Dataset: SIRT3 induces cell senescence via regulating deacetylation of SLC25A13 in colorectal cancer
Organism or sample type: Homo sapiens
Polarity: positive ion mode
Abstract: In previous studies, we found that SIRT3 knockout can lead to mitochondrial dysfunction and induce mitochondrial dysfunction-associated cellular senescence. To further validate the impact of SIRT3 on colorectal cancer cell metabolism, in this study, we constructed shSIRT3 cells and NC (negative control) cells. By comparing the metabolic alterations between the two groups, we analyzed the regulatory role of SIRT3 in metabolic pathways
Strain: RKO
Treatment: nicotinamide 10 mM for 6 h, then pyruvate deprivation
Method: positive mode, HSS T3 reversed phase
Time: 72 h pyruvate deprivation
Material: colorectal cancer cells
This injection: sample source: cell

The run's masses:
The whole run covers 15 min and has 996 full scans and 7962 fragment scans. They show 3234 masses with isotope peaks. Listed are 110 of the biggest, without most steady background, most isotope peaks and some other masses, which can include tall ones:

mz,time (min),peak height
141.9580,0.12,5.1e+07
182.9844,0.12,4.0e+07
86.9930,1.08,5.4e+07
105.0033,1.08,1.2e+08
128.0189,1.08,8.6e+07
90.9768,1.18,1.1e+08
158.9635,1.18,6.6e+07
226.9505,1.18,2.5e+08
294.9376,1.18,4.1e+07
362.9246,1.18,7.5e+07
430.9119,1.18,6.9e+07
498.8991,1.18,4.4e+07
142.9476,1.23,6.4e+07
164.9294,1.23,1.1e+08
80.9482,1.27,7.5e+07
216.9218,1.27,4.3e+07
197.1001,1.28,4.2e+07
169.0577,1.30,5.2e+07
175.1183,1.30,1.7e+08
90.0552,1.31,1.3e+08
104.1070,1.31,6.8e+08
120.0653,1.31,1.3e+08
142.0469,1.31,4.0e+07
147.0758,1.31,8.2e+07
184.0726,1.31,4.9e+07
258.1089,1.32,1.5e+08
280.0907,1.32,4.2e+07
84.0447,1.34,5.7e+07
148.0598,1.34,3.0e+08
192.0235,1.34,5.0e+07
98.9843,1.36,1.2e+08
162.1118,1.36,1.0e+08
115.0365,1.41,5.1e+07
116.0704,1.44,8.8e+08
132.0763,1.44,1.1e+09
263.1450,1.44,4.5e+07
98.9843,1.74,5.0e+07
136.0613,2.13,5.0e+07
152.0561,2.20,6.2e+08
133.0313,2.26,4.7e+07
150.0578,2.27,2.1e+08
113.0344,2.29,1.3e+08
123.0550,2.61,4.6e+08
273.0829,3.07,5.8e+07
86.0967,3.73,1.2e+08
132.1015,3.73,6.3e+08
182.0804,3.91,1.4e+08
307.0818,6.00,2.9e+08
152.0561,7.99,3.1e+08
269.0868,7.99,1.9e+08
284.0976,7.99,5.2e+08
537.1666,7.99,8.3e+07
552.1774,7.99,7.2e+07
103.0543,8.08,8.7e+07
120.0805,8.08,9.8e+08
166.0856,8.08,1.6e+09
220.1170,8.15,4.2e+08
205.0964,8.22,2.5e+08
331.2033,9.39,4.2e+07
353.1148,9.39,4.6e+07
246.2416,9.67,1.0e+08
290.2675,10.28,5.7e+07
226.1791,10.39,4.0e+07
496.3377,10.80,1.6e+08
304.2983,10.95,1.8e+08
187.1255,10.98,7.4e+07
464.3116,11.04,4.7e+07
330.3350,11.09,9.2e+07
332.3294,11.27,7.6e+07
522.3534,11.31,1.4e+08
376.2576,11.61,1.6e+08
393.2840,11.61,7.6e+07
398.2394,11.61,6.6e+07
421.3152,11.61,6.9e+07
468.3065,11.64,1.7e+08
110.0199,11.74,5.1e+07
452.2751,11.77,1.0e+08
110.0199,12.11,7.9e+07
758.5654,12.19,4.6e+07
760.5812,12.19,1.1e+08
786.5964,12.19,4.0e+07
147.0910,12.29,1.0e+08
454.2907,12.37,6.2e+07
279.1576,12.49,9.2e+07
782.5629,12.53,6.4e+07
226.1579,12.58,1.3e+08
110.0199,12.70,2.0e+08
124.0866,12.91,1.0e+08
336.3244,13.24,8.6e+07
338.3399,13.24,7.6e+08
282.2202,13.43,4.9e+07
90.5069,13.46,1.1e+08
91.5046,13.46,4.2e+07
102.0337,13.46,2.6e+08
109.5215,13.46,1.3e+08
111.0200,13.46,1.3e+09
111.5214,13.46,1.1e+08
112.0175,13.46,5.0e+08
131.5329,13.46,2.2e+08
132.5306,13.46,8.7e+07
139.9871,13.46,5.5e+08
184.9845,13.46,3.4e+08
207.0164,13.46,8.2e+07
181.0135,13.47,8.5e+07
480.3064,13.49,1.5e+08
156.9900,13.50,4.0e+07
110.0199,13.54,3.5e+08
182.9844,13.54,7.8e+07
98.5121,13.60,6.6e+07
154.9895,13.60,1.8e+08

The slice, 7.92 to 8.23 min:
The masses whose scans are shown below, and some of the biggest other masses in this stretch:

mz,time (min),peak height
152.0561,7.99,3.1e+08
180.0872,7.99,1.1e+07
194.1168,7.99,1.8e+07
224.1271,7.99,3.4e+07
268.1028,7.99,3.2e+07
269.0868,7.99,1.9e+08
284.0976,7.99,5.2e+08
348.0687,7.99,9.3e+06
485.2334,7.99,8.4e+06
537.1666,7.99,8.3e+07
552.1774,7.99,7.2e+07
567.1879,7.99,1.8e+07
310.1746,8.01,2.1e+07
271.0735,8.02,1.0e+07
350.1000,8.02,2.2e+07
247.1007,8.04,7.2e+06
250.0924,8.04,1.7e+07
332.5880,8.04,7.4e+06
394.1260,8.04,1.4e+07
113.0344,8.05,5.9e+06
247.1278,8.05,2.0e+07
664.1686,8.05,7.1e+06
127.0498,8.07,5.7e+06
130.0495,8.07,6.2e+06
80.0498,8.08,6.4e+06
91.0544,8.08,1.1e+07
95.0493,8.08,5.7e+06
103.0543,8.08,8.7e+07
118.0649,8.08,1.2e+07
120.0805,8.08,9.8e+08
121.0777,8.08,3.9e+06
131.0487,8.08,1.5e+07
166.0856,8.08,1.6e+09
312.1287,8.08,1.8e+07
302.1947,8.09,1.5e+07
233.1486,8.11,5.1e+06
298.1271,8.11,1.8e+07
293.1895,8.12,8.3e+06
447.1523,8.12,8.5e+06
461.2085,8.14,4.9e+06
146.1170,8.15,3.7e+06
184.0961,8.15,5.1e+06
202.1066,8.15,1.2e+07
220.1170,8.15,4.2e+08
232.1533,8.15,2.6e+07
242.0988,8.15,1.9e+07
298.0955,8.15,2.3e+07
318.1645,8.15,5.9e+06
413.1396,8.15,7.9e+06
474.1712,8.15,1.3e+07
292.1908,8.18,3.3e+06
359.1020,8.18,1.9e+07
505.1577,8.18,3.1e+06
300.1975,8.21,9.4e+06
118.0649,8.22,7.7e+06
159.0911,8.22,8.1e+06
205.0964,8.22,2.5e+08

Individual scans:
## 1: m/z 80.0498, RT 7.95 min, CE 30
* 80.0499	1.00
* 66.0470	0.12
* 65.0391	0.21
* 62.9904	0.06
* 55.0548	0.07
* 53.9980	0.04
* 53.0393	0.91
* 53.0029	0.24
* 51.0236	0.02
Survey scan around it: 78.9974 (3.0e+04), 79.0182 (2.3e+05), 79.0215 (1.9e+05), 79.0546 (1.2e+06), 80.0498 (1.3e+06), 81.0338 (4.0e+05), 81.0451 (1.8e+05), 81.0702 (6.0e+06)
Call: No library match. Formula: undetermined. Precursor loses HCN to 53.0393. By mass alone: 65.0391 C5H5+.

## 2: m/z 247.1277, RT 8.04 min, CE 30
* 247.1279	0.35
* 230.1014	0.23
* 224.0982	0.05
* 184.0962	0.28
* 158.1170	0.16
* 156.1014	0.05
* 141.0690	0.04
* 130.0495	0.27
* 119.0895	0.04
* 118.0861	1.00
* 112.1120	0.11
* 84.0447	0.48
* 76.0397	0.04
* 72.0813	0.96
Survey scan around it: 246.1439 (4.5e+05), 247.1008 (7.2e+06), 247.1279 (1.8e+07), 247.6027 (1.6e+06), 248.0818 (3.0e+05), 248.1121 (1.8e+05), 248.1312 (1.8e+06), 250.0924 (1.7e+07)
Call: Tentatively gamma-glutamylvaline, CC(C)C(NC(=O)CCC(N)C(=O)O)C(=O)O (C10H18N2O5, [M+H]+). Confidence 0.69. Likely class: Carboxylic acids and derivatives.
Peaks:
  72.0813 C4H10N+
  84.0447 C4H6NO+
  112.1120 C7H14N+
  118.0861 C5H12NO2+
  130.0495 C5H8NO3+
  156.1014 C8H14NO2+
  158.1170 C8H16NO2+
  184.0962 C9H14NO3+
  230.1014 C10H16NO5+
  247.1279 C10H19N2O5+ (precursor)
Ranked candidates for C10H18N2O5 [M+H]+:
  gamma-glutamylvaline, CC(C)C(NC(=O)CCC(N)C(=O)O)C(=O)O: 0.69
  2-amino-5-[[(1S)-1-carboxybutyl]amino]-5-oxopentanoic acid, CCCC(NC(=O)CCC(N)C(=O)O)C(=O)O: 0.04
  something else: 0.27

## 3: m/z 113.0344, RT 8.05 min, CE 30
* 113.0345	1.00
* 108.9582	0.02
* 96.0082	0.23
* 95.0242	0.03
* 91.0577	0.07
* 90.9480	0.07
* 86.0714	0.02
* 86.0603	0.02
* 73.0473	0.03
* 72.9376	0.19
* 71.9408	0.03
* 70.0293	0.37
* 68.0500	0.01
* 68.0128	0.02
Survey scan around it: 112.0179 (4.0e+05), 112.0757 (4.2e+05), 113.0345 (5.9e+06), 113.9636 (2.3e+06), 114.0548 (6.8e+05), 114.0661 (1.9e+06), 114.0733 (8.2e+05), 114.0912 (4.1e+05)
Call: Tentatively Uracil, O=c1cc[nH]c(=O)[nH]1 (C4H4N2O2, [M+H]+). Confidence 0.55. Likely class: Diazines.
Peaks:
  68.0128 C3H2NO+
  70.0293 C3H4NO+
  95.0242 C4H3N2O+
  96.0082 C4H2NO2+
  113.0345 C4H5N2O2+ (precursor)
Ranked candidates for C4H4N2O2 [M+H]+:
  Uracil, O=c1cc[nH]c(=O)[nH]1: 0.55
  something else: 0.45

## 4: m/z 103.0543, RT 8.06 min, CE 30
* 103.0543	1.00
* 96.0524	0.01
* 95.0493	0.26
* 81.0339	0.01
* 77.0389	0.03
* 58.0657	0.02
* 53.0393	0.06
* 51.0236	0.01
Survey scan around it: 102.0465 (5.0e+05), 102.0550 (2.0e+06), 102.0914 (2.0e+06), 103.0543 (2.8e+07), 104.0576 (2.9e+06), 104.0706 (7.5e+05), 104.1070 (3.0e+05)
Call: The ion is C8H7+.

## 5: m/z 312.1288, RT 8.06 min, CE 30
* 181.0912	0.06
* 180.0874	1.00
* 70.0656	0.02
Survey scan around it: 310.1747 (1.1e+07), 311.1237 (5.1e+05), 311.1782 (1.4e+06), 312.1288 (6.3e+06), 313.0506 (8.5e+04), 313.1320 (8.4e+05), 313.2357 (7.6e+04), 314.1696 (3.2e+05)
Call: C12H18N5O5+; most likely C12H17N5O5 as [M+H]+. No structure assigned. Confidence 0.83. Likely class: Purine nucleosides.
Peaks:
  180.0874 C7H10N5O+
Ranked candidates for C12H17N5O5 [M+H]+:
  N2,N2-Dimethylguanosine, CN(C)c1nc2c(ncn2C2OC(CO)C(O)C2O)c(=O)[nH]1: 0.23
  CCNc1nc2c(=O)[nH]cnc2n1C1OC(CO)C(O)C1O: 0.04
  something else: 0.73

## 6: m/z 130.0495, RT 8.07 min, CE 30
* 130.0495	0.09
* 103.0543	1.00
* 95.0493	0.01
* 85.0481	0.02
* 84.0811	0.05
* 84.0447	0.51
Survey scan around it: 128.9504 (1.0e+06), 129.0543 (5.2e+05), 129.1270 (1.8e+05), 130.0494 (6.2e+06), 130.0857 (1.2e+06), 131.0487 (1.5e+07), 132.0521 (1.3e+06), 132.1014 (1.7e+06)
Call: C5H8NO3+; most likely C5H7NO3 as [M+H]+. No structure assigned. Some main peaks are unassigned, so the spectrum may be mixed.

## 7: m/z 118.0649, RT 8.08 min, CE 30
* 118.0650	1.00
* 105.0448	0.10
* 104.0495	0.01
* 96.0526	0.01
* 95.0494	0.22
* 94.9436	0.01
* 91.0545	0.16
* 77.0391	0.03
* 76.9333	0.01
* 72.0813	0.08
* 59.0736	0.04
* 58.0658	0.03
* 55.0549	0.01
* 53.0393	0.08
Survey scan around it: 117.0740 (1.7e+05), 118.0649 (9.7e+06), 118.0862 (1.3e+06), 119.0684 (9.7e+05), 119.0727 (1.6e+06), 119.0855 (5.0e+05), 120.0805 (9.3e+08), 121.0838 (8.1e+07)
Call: The ion is C8H8N+.

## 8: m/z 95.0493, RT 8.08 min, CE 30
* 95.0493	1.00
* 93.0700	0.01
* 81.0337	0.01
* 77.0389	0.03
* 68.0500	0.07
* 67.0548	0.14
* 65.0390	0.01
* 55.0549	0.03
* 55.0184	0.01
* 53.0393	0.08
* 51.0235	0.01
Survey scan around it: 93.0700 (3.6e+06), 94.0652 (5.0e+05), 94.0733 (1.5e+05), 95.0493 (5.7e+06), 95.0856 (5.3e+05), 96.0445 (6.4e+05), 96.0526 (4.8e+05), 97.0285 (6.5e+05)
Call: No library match. Formula: undetermined. Precursor loses H2O to 77.0389, CO to 67.0548, C2H2O to 53.0393. By mass alone: 81.0337 C5H5O+, 77.0389 C6H5+, 67.0548 C5H7+.

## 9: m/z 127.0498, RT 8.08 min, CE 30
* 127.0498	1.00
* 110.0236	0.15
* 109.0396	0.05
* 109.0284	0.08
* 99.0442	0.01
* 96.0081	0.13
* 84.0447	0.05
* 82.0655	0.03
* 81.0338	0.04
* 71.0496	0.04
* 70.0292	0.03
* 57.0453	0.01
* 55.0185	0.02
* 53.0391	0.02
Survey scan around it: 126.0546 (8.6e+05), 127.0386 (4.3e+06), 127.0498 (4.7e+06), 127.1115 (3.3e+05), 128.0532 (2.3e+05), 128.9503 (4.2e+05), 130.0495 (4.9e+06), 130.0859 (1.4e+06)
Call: Tentatively Thymine, Cc1cnc(O)nc1O or a related isomer (C5H6N2O2, [M+H]+). Confidence 0.70. Likely class: Diazines.
Peaks:
  53.0391 C4H5+
  55.0185 C3H3O+
  57.0453 C2H5N2+
  70.0292 C3H4NO+
  71.0496 C4H7O+
  84.0447 C4H6NO+
  96.0081 C4H2NO2+
  109.0396 C5H5N2O+
  110.0236 C5H4NO2+
  127.0498 C5H7N2O2+ (precursor)
Ranked candidates for C5H6N2O2 [M+H]+:
  Thymine, Cc1cnc(O)nc1O: 0.42
  something else: 0.58

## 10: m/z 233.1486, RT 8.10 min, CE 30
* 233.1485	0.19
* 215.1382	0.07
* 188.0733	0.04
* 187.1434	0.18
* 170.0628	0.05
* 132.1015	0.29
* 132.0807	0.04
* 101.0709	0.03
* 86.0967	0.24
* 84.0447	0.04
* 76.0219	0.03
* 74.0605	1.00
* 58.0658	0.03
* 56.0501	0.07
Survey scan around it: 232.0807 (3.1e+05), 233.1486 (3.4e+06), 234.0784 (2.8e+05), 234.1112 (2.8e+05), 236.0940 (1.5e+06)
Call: C10H21N2O4+; most likely C10H20N2O4 as [M+H]+. No structure assigned. Confidence 0.97. Likely class: Carboxylic acids and derivatives.
Peaks:
  56.0501 C3H6N+
  74.0605 C3H8NO+
  86.0967 C5H12N+
  132.1015 C6H14NO2+
  187.1434 C9H19N2O2+
  215.1382 C10H19N2O3+
  233.1485 C10H21N2O4+ (precursor)

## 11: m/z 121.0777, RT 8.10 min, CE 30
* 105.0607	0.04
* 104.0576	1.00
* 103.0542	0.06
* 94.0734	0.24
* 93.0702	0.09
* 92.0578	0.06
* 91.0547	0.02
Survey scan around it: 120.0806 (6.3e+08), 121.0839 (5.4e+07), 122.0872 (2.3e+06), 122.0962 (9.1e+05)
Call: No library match. Formula: undetermined. By mass alone: 93.0702 C7H9+. The spectrum may be mixed.

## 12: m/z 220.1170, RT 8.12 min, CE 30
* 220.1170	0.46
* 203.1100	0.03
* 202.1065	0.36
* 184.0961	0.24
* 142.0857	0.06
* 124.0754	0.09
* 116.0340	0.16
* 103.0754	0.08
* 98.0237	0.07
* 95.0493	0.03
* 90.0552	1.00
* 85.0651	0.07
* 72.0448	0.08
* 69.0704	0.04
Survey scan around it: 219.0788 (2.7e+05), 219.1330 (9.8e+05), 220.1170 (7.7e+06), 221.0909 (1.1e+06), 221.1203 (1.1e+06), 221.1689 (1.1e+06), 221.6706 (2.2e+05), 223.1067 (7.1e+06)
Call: Level 2: pantothenic acid | C9H17NO5 | [M+H]+ | CC(C)(CO)C(O)C(=O)NCCC(=O)O. Class: Organooxygen compounds.
Peaks:
  69.0704 C5H9+
  72.0448 C3H6NO+
  85.0651 C5H9O+
  90.0552 C3H8NO2+
  95.0493 C6H7O+
  98.0237 C4H4NO2+
  103.0754 C5H11O2+ from *C(O)C(C)(C)CO
  116.0340 C4H6NO3+ from *C(=O)NCCC(=O)O
  124.0754 C7H10NO+
  142.0857 C7H12NO2+
  184.0961 C9H14NO3+
  202.1065 C9H16NO4+
  220.1170 C9H18NO5+ (precursor)

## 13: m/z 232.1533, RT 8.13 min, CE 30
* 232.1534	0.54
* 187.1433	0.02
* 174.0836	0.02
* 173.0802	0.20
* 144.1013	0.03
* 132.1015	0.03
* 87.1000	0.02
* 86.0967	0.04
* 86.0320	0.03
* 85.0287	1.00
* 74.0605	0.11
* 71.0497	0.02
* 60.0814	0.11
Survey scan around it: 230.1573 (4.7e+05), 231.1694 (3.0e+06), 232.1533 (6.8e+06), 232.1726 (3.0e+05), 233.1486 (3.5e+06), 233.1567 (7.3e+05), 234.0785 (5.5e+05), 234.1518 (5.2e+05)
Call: CAR 4:0, C11H21NO4, [M+H]+ (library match). (acylcarnitine).
Peaks:
  60.0814 C3H10N+
  71.0497 C4H7O+
  85.0287 C4H5O2+
  144.1013 C7H14NO2+
  173.0802 C8H13O4+
  232.1534 C11H22NO4+ (precursor)

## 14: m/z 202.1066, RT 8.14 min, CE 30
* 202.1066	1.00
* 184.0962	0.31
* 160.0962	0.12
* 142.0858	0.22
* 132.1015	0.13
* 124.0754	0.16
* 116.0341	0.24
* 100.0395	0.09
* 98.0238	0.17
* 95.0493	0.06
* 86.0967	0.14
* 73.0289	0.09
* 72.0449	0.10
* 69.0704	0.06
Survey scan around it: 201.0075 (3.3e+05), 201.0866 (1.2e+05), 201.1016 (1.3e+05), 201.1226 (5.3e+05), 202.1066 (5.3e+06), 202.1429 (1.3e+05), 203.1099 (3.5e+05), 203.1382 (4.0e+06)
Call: Elutes with scan 12, and the two masses fit one molecule, C9H17NO5, as [M+H]+ there and [M+H-H2O]+ here. That would make the ion C9H16NO4+.
Peaks:
  69.0704 C5H9+
  72.0449 C3H6NO+
  73.0289 C3H5O2+
  86.0967 C5H12N+
  95.0493 C6H7O+
  98.0238 C4H4NO2+
  100.0395 C4H6NO2+
  116.0341 C4H6NO3+
  124.0754 C7H10NO+
  132.1015 C6H14NO2+
  142.0858 C7H12NO2+
  160.0962 C7H14NO3+
  184.0962 C9H14NO3+
  202.1066 C9H16NO4+ (precursor)

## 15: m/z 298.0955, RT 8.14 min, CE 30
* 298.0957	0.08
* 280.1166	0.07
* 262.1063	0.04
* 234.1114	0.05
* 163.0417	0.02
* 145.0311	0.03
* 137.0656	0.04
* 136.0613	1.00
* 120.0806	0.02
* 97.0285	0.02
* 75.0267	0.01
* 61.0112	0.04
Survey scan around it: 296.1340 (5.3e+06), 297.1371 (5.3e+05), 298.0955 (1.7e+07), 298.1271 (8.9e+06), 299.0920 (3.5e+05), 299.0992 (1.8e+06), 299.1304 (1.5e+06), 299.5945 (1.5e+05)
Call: Neutral formula C11H15N5O3S ([M+H]+); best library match 5'-methylthioadenosine, SMILES CSCC1OC(n2cnc3c(N)ncnc32)C(O)C1O. Compound class: Nucleosides, nucleotides, and analogues / 5-deoxyribonucleosides.
Peaks:
  61.0112 C2H5S+
  75.0267 C3H7S+
  97.0285 C5H5O2+
  136.0613 C5H6N5+ protonated adenine
  145.0311 C6H9O2S+
  163.0417 C6H11O3S+ from *C1OC(CSC)C(O)C1O
  298.0957 C11H16N5O3S+ (precursor)

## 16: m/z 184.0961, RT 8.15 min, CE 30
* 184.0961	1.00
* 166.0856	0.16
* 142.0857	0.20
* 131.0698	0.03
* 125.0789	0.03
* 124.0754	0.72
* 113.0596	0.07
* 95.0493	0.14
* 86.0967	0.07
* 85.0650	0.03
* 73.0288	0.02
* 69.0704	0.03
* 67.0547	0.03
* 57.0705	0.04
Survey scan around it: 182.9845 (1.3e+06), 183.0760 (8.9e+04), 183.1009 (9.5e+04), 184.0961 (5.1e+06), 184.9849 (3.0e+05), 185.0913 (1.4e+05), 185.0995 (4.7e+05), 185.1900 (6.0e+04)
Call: Elutes with scan 12, and together they fit one molecule, C9H17NO5, as [M+H]+ there and [M+H-2H2O]+ here. So this ion is probably C9H14NO3+.
Peaks:
  57.0705 C4H9+
  67.0547 C5H7+
  69.0704 C5H9+
  85.0650 C5H9O+
  86.0967 C5H12N+
  95.0493 C6H7O+
  113.0596 C6H9O2+
  124.0754 C7H10NO+
  131.0698 C6H11O3+
  142.0857 C7H12NO2+
  166.0856 C9H12NO2+
  184.0961 C9H14NO3+ (precursor)

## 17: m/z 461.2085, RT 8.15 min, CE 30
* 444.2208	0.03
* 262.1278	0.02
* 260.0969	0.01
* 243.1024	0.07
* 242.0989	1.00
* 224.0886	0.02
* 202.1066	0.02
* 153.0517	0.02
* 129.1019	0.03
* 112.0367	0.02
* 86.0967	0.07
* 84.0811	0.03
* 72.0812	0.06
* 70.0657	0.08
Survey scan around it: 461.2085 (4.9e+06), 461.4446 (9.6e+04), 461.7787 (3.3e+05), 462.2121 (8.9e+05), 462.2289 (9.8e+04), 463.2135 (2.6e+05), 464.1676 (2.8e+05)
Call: Appears at about the same time as scan 12, and together they fit one molecule, C9H17NO5, as [M+H]+ there and [2M+Na]+ here. So this ion is probably C18H34N2NaO10+.
Peaks:
  70.0657 C4H8N+
  72.0812 C4H10N+
  86.0967 C5H12N+
  242.0989 C9H17NNaO5+

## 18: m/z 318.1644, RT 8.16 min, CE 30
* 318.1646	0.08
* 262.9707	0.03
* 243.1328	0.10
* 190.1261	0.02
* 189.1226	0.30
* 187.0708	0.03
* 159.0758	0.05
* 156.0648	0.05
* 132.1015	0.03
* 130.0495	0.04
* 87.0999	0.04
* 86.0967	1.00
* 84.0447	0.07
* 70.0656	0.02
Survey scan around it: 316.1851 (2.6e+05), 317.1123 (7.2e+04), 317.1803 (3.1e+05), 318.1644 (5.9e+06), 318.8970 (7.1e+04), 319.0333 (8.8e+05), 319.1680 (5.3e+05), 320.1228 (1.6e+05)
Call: Level 3: related to the [M+H]+ ion of gamma-Glutamylleucine, CC(C)CC(N=C(O)CCC(N)C(=O)O)C(=O)O, with +C2H3NO (+57.0215 Da). Formula C13H23N3O6, [M+H]+. The scaffold is a hypothesis.
Peaks:
  84.0447 C4H6NO+
  86.0967 C5H12N+
  130.0495 C5H8NO3+
  132.1015 C6H14NO2+
  159.0758 C6H11N2O3+
  187.0708 C7H11N2O4+
  189.1226 C8H17N2O3+
  318.1646 C13H24N3O6+ (precursor)

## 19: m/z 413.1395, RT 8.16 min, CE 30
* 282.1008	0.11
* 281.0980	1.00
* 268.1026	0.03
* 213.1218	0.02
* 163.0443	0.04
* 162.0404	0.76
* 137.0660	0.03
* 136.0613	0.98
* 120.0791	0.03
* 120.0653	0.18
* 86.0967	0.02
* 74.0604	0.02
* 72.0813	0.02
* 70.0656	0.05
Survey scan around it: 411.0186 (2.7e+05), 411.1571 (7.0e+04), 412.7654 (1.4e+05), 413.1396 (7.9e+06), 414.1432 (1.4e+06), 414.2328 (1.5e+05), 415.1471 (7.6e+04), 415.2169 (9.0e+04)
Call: [M+H]+ of N6-Threonylcarbamoyladenosine (C15H20N6O8); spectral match. CC(O)C(NC(=O)Nc1ncnc2c1ncn2C1OC(CO)C(O)C1O)C(=O)O. Class: Nucleosides, nucleotides, and analogues > Purine nucleosides.
Peaks:
  74.0604 C3H8NO+
  120.0653 C4H10NO3+ from *NC(C(=O)O)C(C)O
  281.0980 C9H17N2O8+

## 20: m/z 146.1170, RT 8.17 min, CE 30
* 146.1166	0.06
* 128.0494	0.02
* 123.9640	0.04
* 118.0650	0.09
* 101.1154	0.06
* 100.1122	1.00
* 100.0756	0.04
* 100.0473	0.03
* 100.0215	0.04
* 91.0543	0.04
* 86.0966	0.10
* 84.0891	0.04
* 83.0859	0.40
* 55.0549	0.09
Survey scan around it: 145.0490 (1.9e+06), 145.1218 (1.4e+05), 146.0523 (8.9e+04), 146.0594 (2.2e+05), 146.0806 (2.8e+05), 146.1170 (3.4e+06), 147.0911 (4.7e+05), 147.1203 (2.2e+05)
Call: The ion is C7H16NO2+. Confidence 1.00. Likely class: Carboxylic acids and derivatives.
Peaks:
  55.0549 C4H7+
  83.0859 C6H11+
  86.0966 C5H12N+
  100.1122 C6H14N+
  146.1166 C7H16NO2+ (precursor)

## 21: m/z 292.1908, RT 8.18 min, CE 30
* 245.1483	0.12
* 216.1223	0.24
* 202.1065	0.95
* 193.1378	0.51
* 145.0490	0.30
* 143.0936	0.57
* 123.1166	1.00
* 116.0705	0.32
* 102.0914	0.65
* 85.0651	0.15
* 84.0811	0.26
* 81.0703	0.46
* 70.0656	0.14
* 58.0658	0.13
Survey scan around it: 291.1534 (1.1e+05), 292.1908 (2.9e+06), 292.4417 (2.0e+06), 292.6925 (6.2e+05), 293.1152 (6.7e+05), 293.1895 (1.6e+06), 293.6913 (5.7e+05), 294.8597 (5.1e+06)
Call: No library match. Formula: undetermined. By mass alone: 123.1166 C9H15+, 116.0705 C5H10NO2+, 102.0914 C5H12NO+, 85.0651 C5H9O+, 84.0811 C5H10N+, 81.0703 C6H9+, 70.0656 C4H8N+.

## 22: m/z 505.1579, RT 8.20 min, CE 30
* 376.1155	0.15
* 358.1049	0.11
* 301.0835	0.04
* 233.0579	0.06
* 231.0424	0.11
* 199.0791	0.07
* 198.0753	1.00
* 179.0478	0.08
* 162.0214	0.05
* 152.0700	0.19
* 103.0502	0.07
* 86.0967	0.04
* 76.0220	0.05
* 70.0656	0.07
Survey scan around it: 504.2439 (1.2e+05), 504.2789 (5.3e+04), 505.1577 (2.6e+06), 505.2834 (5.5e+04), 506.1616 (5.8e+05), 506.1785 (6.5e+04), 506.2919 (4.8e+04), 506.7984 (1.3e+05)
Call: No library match. Formula: undetermined. By mass alone: 103.0502 C3H7N2O2+, 70.0656 C4H8N+.

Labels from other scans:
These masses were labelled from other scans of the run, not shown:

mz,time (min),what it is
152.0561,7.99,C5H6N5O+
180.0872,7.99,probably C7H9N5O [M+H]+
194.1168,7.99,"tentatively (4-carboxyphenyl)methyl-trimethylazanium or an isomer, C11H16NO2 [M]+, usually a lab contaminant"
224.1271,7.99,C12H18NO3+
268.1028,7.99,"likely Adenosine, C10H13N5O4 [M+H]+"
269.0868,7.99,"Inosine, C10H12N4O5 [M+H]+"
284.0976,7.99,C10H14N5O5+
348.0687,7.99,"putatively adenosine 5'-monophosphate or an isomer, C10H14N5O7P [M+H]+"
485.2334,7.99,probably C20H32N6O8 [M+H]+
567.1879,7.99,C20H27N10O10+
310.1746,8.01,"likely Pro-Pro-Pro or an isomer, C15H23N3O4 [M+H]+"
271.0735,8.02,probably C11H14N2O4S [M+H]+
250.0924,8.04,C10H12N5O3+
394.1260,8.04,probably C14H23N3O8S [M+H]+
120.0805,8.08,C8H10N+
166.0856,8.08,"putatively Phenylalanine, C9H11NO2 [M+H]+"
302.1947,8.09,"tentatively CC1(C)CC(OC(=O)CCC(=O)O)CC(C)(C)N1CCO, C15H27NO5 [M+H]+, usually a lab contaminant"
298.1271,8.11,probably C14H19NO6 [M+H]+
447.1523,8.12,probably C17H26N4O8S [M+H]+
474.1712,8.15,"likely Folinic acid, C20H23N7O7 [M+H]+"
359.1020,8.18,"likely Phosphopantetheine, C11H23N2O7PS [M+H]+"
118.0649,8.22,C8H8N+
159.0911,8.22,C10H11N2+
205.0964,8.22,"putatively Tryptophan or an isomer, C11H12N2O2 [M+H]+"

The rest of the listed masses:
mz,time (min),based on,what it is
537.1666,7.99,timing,probably [2M+H]+ of the molecule that gives 269.0868 (Inosine)
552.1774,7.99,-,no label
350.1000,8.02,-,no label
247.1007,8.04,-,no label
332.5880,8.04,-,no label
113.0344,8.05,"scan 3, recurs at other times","tentatively Uracil, C4H4N2O2 [M+H]+ (perhaps background, or a peak's tail)"
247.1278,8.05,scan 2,"tentatively gamma-glutamylvaline, C10H18N2O5 [M+H]+"
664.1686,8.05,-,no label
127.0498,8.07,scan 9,"tentatively Thymine or an isomer, C5H6N2O2 [M+H]+"
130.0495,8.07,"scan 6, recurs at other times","probably C5H7NO3 [M+H]+ (the spectrum may be mixed) (perhaps background, or a peak's tail)"
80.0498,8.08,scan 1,no label
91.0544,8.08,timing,probably an in-source fragment of the molecule that gives 118.0649 (C8H8N+)
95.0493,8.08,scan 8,no label
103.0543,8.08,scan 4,probably C8H7+
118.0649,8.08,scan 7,probably C8H8N+
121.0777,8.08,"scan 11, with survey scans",probably an isotope peak of 120.0805
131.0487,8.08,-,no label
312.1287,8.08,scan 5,probably C12H17N5O5 [M+H]+
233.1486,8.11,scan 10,probably C10H20N2O4 [M+H]+
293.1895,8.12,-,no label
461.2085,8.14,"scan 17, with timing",probably [2M+Na]+ of the molecule that gives 220.1170 (putatively pantothenic acid)
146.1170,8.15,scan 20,C7H16NO2+
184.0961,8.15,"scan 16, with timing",probably [M+H-2H2O]+ of the molecule that gives 220.1170 (putatively pantothenic acid)
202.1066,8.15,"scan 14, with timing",probably [M+H-H2O]+ of the molecule that gives 220.1170 (putatively pantothenic acid)
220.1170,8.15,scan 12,"putatively pantothenic acid, C9H17NO5 [M+H]+"
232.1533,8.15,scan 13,"putatively CAR 4:0, C11H21NO4 [M+H]+"
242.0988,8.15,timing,probably [M+Na]+ of the molecule that gives 220.1170 (putatively pantothenic acid)
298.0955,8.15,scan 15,"putatively 5'-methylthioadenosine, C11H15N5O3S [M+H]+"
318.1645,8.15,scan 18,probably C13H23N3O6 [M+H]+
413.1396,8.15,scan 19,"putatively N6-Threonylcarbamoyladenosine, C15H20N6O8 [M+H]+"
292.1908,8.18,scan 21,no label
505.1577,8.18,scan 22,no label
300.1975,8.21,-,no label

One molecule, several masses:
- At 7.99 min, 2 masses probably come from one molecule, Inosine (C10H12N4O5): 269.0868 [M+H]+ and 537.1666 [2M+H]+.
- At 8.15 min, 5 masses probably come from one molecule, putatively pantothenic acid (C9H17NO5): 220.1170 [M+H]+, 242.0988 [M+Na]+, 202.1066 [M+H-H2O]+, 184.0961 [M+H-2H2O]+ and 461.2085 [2M+Na]+.